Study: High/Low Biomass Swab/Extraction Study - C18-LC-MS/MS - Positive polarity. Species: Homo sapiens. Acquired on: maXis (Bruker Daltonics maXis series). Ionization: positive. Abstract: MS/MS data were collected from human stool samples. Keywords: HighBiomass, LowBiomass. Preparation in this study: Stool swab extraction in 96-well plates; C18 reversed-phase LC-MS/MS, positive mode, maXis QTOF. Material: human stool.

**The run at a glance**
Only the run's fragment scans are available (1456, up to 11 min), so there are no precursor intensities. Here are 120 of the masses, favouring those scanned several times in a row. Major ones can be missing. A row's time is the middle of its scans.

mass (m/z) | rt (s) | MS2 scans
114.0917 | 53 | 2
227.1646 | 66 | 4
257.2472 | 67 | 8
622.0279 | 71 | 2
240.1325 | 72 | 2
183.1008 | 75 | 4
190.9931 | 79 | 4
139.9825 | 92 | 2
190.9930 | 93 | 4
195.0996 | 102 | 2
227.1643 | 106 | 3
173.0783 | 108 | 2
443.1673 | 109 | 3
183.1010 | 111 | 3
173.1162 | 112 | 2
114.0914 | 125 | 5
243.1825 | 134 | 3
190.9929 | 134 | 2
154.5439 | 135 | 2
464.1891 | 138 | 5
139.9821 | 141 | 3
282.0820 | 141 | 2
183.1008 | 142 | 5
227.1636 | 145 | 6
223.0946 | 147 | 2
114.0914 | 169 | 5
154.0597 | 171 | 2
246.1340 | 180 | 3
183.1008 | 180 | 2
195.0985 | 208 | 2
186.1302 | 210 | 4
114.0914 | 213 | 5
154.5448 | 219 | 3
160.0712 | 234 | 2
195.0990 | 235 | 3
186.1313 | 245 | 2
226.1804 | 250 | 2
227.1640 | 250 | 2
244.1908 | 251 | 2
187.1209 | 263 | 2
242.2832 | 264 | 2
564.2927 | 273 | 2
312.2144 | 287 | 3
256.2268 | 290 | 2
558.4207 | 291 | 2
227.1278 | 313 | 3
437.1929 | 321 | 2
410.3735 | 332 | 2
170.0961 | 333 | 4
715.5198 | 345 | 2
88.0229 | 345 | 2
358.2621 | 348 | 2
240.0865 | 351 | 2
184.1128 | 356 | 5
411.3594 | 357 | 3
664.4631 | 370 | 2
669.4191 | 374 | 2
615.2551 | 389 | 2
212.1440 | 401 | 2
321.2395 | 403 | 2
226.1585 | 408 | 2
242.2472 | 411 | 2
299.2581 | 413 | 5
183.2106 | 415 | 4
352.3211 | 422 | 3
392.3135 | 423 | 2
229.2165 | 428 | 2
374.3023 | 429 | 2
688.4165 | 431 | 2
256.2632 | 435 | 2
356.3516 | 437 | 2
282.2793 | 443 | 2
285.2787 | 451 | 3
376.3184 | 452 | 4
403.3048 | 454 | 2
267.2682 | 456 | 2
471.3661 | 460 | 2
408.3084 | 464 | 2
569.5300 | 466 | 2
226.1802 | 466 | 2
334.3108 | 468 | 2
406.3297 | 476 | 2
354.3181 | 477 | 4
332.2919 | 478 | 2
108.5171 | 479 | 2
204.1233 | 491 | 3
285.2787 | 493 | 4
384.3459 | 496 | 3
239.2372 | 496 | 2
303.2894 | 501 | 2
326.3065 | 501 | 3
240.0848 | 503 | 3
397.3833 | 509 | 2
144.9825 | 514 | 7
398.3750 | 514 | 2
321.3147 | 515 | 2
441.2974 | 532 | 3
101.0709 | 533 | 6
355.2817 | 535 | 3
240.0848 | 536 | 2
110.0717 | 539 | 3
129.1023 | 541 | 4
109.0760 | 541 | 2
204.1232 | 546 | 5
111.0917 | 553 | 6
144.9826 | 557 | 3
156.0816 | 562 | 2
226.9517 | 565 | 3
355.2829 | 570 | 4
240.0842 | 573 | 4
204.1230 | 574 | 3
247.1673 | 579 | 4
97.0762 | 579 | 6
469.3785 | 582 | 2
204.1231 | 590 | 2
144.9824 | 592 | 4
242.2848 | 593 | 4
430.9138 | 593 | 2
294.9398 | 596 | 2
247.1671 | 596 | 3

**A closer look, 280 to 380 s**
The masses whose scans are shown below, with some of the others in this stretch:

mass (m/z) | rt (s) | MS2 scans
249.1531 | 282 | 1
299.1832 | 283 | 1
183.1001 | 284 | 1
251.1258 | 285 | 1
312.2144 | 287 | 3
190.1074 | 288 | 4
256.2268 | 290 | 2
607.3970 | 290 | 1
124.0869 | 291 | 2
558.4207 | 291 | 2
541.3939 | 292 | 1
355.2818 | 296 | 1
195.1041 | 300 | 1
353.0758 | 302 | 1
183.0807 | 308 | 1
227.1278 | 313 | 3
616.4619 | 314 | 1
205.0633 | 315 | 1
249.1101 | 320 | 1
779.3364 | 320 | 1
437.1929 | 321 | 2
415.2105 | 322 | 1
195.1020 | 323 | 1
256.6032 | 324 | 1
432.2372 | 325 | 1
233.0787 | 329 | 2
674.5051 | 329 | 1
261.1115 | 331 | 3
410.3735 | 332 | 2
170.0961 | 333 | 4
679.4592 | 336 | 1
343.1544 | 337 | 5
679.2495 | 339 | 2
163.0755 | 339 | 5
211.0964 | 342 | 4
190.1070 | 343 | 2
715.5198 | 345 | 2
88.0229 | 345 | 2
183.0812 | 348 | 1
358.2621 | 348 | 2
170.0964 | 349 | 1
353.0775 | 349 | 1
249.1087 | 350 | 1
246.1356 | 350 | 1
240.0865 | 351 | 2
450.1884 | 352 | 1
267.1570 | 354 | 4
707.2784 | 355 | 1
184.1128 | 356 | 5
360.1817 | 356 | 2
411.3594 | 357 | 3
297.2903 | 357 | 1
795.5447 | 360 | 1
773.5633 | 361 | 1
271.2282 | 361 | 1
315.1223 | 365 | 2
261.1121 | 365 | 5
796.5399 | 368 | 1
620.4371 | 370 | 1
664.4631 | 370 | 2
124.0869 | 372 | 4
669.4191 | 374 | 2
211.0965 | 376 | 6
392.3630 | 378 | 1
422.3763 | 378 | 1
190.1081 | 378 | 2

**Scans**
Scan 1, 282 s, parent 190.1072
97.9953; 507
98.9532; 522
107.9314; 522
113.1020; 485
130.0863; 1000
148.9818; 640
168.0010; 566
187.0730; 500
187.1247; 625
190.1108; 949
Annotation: Mass differences fit C2H4O2 to 130.0863. Formula: undetermined. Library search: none.

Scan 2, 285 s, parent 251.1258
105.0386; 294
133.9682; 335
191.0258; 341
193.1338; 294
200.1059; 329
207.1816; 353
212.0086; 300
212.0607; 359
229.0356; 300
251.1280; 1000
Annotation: Best ion formula, uncertain: C12H20NaO4+. Another ion of the same compound would help confirm this. Some main peaks are unassigned, so the spectrum may be mixed.

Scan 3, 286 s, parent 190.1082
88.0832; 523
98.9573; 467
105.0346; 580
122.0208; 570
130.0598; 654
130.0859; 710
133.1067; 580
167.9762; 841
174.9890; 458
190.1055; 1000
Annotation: Best ion formula, uncertain: C8H16NO4+. Some main peaks are unassigned, so the spectrum may be mixed.

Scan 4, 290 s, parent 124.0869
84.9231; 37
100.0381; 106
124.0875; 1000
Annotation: Best ion formula, uncertain: C6H10N3+. This scan alone may not settle the call.

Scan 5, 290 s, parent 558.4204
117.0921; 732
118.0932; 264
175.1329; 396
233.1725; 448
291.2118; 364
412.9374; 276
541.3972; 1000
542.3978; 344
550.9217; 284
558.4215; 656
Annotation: Best ion formula, uncertain: C27H60NO10+. Another ion of the same compound would help confirm this. Some main peaks are unassigned, so the spectrum may be mixed.

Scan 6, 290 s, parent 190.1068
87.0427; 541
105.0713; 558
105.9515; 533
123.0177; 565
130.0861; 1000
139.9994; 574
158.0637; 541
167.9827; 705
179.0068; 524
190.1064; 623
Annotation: Best ion formula, uncertain: C8H16NO4+. This scan alone may not settle the call. Some main peaks are unassigned, so the spectrum may be mixed.

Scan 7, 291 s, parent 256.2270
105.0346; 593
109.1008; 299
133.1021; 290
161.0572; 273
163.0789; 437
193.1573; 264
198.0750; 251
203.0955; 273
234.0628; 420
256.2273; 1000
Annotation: Best ion formula, uncertain: C15H30NO2+. Some main peaks are unassigned, so the spectrum may be mixed.

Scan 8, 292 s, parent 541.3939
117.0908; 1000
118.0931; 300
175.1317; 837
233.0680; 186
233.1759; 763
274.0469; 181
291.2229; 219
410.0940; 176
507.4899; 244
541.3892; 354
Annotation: [M+H]+ of C27H56O10, probably PPG (9), CC(O)COC(C)COC(C)COC(C)COC(C)COC(C)COC(C)COC(C)COC(C)CO. Some main peaks are unassigned, so the spectrum may be mixed.

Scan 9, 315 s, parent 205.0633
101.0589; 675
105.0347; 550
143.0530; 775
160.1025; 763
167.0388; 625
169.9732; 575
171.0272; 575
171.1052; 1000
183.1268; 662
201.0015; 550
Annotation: Best ion formula, uncertain: C13H10NaO+. Another ion of the same compound would help confirm this. Some main peaks are unassigned, so the spectrum may be mixed.

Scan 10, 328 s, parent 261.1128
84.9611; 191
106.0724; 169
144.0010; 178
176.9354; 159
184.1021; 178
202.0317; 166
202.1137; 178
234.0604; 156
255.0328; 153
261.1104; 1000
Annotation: Best ion formula, uncertain: C13H18NaO4+. Another ion of the same compound would help confirm this. Some main peaks are unassigned, so the spectrum may be mixed.

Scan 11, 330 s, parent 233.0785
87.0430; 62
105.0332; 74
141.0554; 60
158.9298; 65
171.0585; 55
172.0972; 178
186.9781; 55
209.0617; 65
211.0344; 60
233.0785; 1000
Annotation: Best ion formula, uncertain: C11H14NaO4+. Another ion of the same compound would help confirm this.

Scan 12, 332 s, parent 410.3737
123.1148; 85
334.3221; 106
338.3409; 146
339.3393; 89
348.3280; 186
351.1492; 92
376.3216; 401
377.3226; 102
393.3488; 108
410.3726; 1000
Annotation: Mass differences fit NH3 to 393.3488. Candidate ion formulas, none certain: C24H48N3O2+ 0.75. The first would be C24H47N3O2 as [M+H]+. Under C24H48N3O2+: assigned product ions: 393.3488 C24H45N2O2+, 348.3280 C23H42NO+, 339.3393 C21H43N2O+, 338.3409 C22H44NO+, 334.3221 C21H40N3+. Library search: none.

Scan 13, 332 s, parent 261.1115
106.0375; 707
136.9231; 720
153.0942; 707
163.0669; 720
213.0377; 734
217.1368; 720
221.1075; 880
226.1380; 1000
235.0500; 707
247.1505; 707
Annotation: Best ion formula, uncertain: C13H18NaO4+. Another ion of the same compound would help confirm this. Some main peaks are unassigned, so the spectrum may be mixed.

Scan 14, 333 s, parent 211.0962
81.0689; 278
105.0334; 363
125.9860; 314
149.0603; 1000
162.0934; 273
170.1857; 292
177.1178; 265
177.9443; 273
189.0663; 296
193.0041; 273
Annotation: Best ion formula, uncertain: C11H15O4+. Some main peaks are unassigned, so the spectrum may be mixed.

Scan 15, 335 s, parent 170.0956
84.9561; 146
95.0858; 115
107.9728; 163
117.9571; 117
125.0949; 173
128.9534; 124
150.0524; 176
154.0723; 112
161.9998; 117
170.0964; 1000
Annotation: By mass alone: 95.0858 C7H11+. Formula: undetermined. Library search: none.

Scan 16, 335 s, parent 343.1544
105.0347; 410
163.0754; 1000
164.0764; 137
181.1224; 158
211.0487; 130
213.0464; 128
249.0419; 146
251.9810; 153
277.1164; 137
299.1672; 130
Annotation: Tentatively Di(propylene glycol) dibenzoate, CC(COCC(C)OC(=O)c1ccccc1)OC(=O)c1ccccc1 (C20H22O5, [M+H]+). (p = 0.54). Likely class: Benzene and substituted derivatives.
Annotated peaks:
  m/z 105.0347 C7H5O+
  m/z 163.0754 C10H11O2+
  m/z 181.1224 C11H17O2+
  m/z 299.1672 C19H23O3+ (CO2 lost)
Chance of each structure for C20H22O5 [M+H]+:
  Di(propylene glycol) dibenzoate, CC(COCC(C)OC(=O)c1ccccc1)OC(=O)c1ccccc1 54%
  2-(2-benzoyloxypropoxy)propyl benzoate, CC(COC(=O)c1ccccc1)OCC(C)OC(=O)c1ccccc1 7%
  3-(3-benzoyloxypropoxy)propyl benzoate, O=C(OCCCOCCCOC(=O)c1ccccc1)c1ccccc1 7%
  3-(2-benzoyloxypropoxy)propyl benzoate, CC(COCCCOC(=O)c1ccccc1)OC(=O)c1ccccc1 3%
  none of these 29%

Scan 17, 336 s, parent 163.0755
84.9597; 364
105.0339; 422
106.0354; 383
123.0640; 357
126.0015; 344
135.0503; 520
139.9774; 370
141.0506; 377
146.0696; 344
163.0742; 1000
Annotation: Best ion formula, uncertain: C10H11O2+. This scan alone may not settle the call. Some main peaks are unassigned, so the spectrum may be mixed.

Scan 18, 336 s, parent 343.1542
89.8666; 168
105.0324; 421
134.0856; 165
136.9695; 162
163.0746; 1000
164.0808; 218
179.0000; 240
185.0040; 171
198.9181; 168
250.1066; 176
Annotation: Ion formula C20H23O5+; adduct and structure open. This scan alone may not settle the call. Some main peaks are unassigned, so the spectrum may be mixed.

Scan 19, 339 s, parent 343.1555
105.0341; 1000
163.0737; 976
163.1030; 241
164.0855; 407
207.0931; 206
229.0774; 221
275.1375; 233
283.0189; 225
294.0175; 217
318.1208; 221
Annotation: Tentatively Di(propylene glycol) dibenzoate, CC(COCC(C)OC(=O)c1ccccc1)OC(=O)c1ccccc1 or a related isomer (C20H22O5, [M+H]+). Some main peaks are unassigned, so the spectrum may be mixed.

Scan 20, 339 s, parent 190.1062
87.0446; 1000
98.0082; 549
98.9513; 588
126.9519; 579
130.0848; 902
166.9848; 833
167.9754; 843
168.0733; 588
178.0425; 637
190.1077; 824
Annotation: Best ion formula, uncertain: C8H16NO4+. This scan alone may not settle the call. Some main peaks are unassigned, so the spectrum may be mixed.

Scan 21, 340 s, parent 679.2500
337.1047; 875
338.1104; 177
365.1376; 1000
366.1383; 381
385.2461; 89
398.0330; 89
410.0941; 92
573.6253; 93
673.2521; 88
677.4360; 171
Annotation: Best ion formula, uncertain: C38H40NaO10+. Another ion of the same compound would help confirm this. (p = 0.57)

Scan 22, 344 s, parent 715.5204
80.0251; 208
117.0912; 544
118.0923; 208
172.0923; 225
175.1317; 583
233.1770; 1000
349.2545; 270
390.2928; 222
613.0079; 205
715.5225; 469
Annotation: Best ion formula, uncertain: C36H75O13+.

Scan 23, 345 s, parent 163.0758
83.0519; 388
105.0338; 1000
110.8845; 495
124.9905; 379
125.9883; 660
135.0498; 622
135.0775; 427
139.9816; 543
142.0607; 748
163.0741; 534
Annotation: Ion formula C10H11O2+; adduct and structure open. May be an in-source fragment. Some main peaks are unassigned, so the spectrum may be mixed.

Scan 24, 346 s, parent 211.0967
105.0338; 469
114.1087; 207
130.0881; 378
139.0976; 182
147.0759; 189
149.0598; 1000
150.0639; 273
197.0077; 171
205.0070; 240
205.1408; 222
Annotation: Ion C11H15O4+, likely [M+H]+ of C11H14O4; structure open. Some main peaks are unassigned, so the spectrum may be mixed.

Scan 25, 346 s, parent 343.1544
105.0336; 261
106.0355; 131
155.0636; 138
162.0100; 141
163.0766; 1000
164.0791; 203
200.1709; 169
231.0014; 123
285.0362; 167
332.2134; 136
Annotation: Likely Di(propylene glycol) dibenzoate, CC(COCC(C)OC(=O)c1ccccc1)OC(=O)c1ccccc1 or a close isomer (C20H22O5, [M+H]+). Some main peaks are unassigned, so the spectrum may be mixed.

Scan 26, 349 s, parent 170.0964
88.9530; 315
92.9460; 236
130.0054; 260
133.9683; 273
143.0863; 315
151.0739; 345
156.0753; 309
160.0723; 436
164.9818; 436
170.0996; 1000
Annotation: Mass differences fit HCN to 143.0863. By mass alone: 143.0863 C11H11+. Formula: undetermined. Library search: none.

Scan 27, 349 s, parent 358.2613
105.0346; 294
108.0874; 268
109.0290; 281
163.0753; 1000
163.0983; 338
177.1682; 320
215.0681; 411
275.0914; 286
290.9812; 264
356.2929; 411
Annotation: Formula: undetermined. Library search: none.

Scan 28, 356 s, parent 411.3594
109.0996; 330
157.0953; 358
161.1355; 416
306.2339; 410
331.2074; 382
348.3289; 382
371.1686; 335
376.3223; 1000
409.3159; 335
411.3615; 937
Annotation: Mass differences fit H2O + NH3 to 376.3223. Formula: undetermined. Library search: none.

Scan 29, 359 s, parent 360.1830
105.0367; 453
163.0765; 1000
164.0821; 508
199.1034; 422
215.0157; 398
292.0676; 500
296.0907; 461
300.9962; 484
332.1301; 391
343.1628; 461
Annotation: Ion formula C20H26NO5+; adduct and structure open. This scan alone may not settle the call. Some main peaks are unassigned, so the spectrum may be mixed.

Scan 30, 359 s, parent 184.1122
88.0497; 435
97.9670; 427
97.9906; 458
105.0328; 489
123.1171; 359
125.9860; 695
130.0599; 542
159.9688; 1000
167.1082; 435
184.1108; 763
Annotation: Formula: undetermined. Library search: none.

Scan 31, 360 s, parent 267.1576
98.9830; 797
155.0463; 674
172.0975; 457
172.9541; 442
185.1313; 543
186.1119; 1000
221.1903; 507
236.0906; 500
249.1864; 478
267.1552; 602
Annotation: Formula: undetermined. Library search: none.

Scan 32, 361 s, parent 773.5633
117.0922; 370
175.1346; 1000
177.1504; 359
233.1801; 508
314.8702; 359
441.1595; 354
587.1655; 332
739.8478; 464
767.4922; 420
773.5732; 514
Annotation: By mass alone: 117.0922 C6H13O2+. Formula: undetermined. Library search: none.

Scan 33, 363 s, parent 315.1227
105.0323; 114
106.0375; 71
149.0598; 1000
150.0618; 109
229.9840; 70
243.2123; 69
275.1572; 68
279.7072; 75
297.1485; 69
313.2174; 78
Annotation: Tentatively Diethylene glycol dibenzoate, O=C(OCCOCCOC(=O)c1ccccc1)c1ccccc1 or a related isomer (C18H18O5, [M+H]+). (p = 0.57).
Annotated peaks:
  m/z 105.0323 C7H5O+
  m/z 149.0598 C9H9O2+
Chance of each structure for C18H18O5 [M+H]+:
  Diethylene glycol dibenzoate, O=C(OCCOCCOC(=O)c1ccccc1)c1ccccc1 43%
  none of these 57%

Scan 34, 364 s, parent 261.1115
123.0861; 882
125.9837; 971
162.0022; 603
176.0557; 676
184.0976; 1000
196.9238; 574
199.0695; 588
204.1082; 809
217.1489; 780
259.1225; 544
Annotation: Best ion formula, uncertain: C13H18NaO4+. Another ion of the same compound would help confirm this.

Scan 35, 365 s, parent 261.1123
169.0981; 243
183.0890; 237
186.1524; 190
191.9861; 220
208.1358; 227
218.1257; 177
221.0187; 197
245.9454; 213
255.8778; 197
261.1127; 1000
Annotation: Best ion formula, uncertain: C13H18NaO4+. Another ion of the same compound would help confirm this. Some main peaks are unassigned, so the spectrum may be mixed.

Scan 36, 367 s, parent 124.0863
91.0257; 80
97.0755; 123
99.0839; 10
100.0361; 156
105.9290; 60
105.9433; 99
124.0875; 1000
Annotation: Best ion formula, uncertain: C6H10N3+. This scan alone may not settle the call.

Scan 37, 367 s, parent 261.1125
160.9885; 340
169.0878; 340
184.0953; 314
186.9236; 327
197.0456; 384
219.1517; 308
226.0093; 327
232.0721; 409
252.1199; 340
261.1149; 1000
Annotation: Best ion formula, uncertain: C13H18NaO4+. Another ion of the same compound would help confirm this. Some main peaks are unassigned, so the spectrum may be mixed.

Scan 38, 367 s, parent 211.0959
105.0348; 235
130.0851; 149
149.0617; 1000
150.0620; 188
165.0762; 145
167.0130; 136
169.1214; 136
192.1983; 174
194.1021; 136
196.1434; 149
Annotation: Best ion formula, uncertain: C11H15O4+. This scan alone may not settle the call. Some main peaks are unassigned, so the spectrum may be mixed.

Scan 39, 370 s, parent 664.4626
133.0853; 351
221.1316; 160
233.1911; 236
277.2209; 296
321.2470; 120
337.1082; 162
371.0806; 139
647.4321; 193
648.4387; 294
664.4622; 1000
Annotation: Best ion formula, uncertain: C34H66NO11+. This spectrum alone may not be enough to confirm it. (p = 0.52).
Annotated peaks:
  m/z 133.0853 C6H13O3+
  m/z 221.1316 C17H17+
  m/z 233.1911 C16H25O+
  m/z 647.4321 C34H63O11+ (NH3 lost)
  m/z 664.4622 C34H66NO11+ (precursor)

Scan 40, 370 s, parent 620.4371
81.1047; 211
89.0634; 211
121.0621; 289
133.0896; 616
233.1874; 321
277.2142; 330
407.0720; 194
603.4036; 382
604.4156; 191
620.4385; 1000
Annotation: Best ion formula, uncertain: C32H62NO10+.

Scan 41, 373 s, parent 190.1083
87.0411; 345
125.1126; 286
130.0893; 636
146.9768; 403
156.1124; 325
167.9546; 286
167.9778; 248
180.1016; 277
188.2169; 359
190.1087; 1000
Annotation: Best ion formula, uncertain: C8H16NO4+. This scan alone may not settle the call. Some main peaks are unassigned, so the spectrum may be mixed.

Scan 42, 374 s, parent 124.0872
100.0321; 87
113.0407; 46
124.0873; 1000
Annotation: Best ion formula, uncertain: C6H10N3+. This scan alone may not settle the call.

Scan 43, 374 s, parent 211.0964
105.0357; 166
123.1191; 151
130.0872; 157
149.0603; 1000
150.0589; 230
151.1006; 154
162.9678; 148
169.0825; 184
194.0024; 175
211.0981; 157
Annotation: Best ion formula, uncertain: C11H15O4+. This scan alone may not settle the call. Some main peaks are unassigned, so the spectrum may be mixed.

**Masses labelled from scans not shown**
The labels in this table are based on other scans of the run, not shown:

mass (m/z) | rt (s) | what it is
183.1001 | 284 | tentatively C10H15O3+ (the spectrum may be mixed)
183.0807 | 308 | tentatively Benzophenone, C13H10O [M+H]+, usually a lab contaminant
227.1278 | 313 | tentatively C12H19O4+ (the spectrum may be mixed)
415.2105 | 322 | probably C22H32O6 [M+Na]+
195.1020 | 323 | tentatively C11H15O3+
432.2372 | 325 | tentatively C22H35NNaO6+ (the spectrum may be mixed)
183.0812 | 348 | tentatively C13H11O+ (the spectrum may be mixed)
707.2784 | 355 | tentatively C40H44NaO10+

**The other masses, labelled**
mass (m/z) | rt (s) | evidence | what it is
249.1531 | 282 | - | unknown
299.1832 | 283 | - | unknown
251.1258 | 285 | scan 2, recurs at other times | tentatively C12H20NaO4+ (the spectrum may be mixed) (perhaps background, or a peak's tail)
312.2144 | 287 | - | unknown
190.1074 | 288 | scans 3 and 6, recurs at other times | tentatively C8H16NO4+ (the spectrum may be mixed) (perhaps background, or a peak's tail)
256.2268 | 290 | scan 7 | tentatively C15H30NO2+ (the spectrum may be mixed)
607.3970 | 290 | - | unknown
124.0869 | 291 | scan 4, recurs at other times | tentatively C6H10N3+ (perhaps background, or a peak's tail)
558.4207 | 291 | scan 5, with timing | probably [M+NH4]+ of the molecule that gives 541.3939 (likely PPG (9)), usually a lab contaminant
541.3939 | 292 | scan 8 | likely PPG (9), C27H56O10 [M+H]+ (the spectrum may be mixed), usually a lab contaminant
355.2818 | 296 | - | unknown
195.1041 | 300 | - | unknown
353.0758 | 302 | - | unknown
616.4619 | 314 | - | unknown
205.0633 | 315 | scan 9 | tentatively C13H10NaO+ (the spectrum may be mixed)
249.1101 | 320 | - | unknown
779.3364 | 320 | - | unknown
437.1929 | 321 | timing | probably [M+2Na-H]+ of the molecule that gives 415.2105 (C22H32O6)
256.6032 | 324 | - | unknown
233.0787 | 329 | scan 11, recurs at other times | tentatively C11H14NaO4+ (perhaps background, or a peak's tail)
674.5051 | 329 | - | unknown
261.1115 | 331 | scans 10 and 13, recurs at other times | tentatively C13H18NaO4+ (the spectrum may be mixed) (perhaps background, or a peak's tail)
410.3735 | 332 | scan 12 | unknown
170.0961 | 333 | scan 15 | unknown
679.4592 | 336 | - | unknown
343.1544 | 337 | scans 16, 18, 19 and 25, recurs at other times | likely Di(propylene glycol) dibenzoate or an isomer, C20H22O5 [M+H]+ (the spectrum may be mixed), usually a lab contaminant (perhaps background, or a peak's tail)
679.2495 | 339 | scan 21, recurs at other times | tentatively C38H40NaO10+ (perhaps background, or a peak's tail)
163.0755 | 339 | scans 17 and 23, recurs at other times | tentatively C10H11O2+ (the spectrum may be mixed) (perhaps background, or a peak's tail)
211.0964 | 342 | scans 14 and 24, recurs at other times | probably C11H14O4 [M+H]+ (the spectrum may be mixed) (perhaps background, or a peak's tail)
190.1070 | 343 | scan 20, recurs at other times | tentatively C8H16NO4+ (the spectrum may be mixed) (perhaps background, or a peak's tail)
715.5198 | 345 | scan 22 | tentatively C36H75O13+
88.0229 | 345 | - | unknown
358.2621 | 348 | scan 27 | unknown
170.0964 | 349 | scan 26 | unknown
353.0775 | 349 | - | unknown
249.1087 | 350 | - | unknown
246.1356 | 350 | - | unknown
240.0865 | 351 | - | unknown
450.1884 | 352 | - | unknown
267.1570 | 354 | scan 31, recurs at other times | unknown (perhaps background, or a peak's tail)
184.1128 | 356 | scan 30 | unknown
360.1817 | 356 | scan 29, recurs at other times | probably C20H26NO5+ (the spectrum may be mixed) (perhaps background, or a peak's tail)
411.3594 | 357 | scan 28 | unknown
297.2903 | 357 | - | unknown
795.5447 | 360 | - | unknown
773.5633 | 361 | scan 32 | unknown
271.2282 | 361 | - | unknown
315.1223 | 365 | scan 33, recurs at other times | tentatively Diethylene glycol dibenzoate or an isomer, C18H18O5 [M+H]+, usually a lab contaminant (perhaps background, or a peak's tail)
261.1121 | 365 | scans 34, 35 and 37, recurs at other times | tentatively C13H18NaO4+ (perhaps background, or a peak's tail)
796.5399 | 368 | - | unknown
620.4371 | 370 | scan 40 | tentatively C32H62NO10+
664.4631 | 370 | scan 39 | tentatively C34H66NO11+
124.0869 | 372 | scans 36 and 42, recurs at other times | tentatively C6H10N3+ (perhaps background, or a peak's tail)
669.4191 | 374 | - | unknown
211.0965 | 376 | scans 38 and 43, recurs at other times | tentatively C11H15O4+ (the spectrum may be mixed) (perhaps background, or a peak's tail)
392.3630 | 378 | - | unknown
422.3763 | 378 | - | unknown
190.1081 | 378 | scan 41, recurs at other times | tentatively C8H16NO4+ (the spectrum may be mixed) (perhaps background, or a peak's tail)

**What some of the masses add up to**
- At 292 s, 2 masses probably come from one molecule, likely PPG (9) (C27H56O10), usually a lab contaminant: 541.3939 [M+H]+ and 558.4207 [M+NH4]+.
- At 322 s, 2 masses probably come from one molecule, C22H32O6: 415.2105 [M+Na]+ and 437.1929 [M+2Na-H]+.